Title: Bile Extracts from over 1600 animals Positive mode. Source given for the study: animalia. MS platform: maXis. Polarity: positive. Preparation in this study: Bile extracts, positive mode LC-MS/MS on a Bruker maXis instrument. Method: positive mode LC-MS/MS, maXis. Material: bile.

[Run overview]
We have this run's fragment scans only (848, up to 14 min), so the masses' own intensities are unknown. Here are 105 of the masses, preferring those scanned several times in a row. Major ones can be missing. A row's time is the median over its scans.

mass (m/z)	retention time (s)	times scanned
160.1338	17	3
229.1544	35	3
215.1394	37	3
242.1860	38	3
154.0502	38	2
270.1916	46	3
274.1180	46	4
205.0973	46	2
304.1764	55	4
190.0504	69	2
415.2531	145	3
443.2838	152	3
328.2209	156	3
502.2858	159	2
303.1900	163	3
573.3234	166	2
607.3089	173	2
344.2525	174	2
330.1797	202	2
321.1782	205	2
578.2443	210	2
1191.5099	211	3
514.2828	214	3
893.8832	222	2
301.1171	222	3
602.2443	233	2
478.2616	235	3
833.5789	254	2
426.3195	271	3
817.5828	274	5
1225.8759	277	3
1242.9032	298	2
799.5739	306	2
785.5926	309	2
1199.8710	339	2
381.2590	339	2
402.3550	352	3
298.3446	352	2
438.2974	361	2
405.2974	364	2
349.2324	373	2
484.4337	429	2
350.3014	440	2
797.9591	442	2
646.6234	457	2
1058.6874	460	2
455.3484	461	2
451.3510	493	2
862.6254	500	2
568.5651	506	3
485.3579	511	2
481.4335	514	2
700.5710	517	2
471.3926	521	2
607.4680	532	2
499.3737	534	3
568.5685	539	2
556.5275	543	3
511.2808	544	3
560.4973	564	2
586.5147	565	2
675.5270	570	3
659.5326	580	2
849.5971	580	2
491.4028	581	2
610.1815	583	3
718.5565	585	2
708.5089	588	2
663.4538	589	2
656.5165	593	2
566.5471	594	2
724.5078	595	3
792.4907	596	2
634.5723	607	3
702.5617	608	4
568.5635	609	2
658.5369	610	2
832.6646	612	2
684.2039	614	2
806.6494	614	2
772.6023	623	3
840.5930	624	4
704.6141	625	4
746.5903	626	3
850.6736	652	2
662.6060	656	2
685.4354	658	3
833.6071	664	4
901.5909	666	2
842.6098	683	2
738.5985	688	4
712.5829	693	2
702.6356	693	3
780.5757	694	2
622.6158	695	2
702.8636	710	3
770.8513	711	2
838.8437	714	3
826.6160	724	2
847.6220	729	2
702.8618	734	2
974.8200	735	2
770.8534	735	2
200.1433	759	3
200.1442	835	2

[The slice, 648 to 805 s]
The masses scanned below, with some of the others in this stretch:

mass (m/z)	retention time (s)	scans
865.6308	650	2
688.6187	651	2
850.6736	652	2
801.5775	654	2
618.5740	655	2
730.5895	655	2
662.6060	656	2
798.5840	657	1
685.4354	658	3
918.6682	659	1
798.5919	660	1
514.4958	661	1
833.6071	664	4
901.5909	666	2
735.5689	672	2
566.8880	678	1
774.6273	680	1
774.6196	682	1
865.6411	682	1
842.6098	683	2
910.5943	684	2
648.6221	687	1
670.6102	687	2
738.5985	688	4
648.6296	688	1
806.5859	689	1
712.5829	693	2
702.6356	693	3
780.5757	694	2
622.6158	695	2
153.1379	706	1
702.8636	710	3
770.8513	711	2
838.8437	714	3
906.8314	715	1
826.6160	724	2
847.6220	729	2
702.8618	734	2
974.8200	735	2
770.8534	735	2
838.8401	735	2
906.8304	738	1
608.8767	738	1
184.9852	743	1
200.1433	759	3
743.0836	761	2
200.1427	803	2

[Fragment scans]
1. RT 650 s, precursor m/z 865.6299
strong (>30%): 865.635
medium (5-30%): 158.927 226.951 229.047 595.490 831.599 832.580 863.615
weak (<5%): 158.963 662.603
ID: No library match. No confident formula.

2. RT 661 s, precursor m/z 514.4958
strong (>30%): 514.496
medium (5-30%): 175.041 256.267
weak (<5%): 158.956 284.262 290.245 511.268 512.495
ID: Best ion formula, uncertain: C33H65NNaO+. This ion alone may not settle the call.

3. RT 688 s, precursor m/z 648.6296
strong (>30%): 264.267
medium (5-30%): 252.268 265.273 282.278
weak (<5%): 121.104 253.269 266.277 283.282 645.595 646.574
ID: Level 3: Cer 18:1;O2/24:1 | C42H81NO3 | [M+H]+.
Peak assignments: 252.268 = C17H34N+; 264.267 = C18H34N+; 282.278 = C18H36NO+

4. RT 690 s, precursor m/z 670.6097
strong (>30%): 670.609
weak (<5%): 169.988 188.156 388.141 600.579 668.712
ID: Appears at about the same time as scan 3, and together they fit one molecule, C42H81NO3, as [M+H]+ there and [M+Na]+ here. So this ion is probably C42H81NNaO3+.

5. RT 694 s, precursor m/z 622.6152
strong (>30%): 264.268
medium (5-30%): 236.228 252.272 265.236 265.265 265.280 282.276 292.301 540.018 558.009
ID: Likely the lipid Cer 40:1;O2 (C40H79NO3, [M+H]+). (p = 0.76).
Peak assignments: 264.268 = C18H34N+; 292.301 = C20H38N+

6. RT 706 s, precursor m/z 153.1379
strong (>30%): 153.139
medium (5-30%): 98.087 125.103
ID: Composition C9H17N2+; not identified further. This scan alone may not settle the call.

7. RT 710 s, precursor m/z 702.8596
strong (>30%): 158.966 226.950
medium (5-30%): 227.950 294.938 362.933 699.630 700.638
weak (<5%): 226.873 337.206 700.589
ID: Reads as salt cluster ion. This scan alone may not settle the call. (p = 0.79)

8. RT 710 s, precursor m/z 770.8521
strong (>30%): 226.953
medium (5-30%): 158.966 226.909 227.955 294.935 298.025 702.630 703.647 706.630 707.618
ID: Reads as salt cluster ion. This scan alone may not settle the call. (p = 0.88)

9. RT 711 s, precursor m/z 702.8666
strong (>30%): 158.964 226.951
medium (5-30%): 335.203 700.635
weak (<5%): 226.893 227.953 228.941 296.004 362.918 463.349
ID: Reads as salt cluster ion. (p = 0.64)

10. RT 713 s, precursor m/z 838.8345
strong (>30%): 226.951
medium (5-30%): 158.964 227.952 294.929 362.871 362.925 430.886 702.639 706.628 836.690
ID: Reads as salt cluster ion. This scan alone may not settle the call. (p = 0.88)

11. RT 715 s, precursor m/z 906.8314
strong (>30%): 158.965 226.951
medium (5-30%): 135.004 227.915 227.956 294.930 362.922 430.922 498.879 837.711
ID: Reads as salt cluster ion. This scan alone may not settle the call. (p = 0.84)

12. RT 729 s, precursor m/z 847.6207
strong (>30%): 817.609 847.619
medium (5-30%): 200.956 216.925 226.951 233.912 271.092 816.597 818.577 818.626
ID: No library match. No confident formula. Losses from the precursor: CH2O to 817.609.

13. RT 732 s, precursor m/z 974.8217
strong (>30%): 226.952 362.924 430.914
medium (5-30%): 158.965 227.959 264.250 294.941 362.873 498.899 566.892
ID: Likely salt cluster ion: C14H14O28Na15+. (p = 0.65)

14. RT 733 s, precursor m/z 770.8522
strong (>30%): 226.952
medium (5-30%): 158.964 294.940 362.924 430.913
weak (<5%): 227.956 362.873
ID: Reads as salt cluster ion. This scan alone may not settle the call. (p = 0.88)

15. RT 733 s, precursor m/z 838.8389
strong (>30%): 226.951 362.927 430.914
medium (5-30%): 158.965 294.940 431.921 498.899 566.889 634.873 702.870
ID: Reads as salt cluster ion. (p = 0.89)

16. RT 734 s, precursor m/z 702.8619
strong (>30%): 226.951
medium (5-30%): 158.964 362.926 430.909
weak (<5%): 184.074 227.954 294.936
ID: Reads as salt cluster ion. This scan alone may not settle the call. (p = 0.73)

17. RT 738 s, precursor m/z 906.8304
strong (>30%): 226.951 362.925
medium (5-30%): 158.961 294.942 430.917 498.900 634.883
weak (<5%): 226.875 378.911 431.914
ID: Reads as salt cluster ion. This scan alone may not settle the call. (p = 0.85)

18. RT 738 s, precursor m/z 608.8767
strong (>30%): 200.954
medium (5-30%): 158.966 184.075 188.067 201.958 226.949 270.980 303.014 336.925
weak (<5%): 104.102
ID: Reads as inorganic or metal-containing ion. (p = 0.80)

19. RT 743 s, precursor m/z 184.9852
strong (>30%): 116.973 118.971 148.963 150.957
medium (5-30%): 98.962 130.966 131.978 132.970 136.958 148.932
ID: Reads as inorganic or metal-containing ion. (p = 0.80)

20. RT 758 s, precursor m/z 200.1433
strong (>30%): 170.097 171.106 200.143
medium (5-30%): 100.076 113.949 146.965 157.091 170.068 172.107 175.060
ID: Best ion formula, uncertain: C14H18N+.

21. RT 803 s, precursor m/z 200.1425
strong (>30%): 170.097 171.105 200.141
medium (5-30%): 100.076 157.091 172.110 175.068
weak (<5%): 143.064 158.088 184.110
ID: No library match. Ranked ion formulas (unconfirmed): C14H18N+ 0.67. The first would be C14H17N as [M+H]+. Small ions: 170.097 C12H12N+.

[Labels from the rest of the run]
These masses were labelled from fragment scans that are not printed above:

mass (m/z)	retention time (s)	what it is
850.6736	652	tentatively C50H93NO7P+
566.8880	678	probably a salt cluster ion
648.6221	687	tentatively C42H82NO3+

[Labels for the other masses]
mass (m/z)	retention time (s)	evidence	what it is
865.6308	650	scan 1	unlabelled
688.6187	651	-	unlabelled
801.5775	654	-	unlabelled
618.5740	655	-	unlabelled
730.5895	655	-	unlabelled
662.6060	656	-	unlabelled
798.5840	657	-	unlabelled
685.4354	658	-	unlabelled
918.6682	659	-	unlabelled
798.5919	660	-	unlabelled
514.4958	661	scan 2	tentatively C33H65NNaO+
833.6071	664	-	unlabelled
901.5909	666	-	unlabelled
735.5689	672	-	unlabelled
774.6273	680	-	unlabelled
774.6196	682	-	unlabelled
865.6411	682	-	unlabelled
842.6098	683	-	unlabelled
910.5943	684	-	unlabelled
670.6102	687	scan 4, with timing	probably [M+Na]+ of the molecule that gives 648.6296 (Cer 18:1;O2/24:1)
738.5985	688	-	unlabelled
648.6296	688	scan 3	Cer 18:1;O2/24:1, C42H81NO3 [M+H]+
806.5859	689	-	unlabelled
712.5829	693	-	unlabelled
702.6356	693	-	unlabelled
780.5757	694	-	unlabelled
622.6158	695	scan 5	likely Cer 40:1;O2, C40H79NO3 [M+H]+
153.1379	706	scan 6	probably C9H17N2+
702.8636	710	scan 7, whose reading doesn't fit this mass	unlabelled
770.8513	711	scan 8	probably a salt cluster ion
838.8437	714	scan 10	probably a salt cluster ion
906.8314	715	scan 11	probably a salt cluster ion
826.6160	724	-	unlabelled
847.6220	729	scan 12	unlabelled
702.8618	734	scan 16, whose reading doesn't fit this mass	unlabelled
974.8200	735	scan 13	probably a salt cluster ion
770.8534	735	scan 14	probably a salt cluster ion
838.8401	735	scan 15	probably a salt cluster ion
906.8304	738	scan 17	probably a salt cluster ion
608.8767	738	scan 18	probably an inorganic or metal-containing ion
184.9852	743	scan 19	probably an inorganic or metal-containing ion
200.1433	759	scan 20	tentatively C14H18N+
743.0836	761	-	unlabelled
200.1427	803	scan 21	unlabelled

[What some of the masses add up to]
- At 688 s, 2 masses probably come from one molecule, Cer 18:1;O2/24:1 (C42H81NO3): 648.6296 [M+H]+ and 670.6102 [M+Na]+.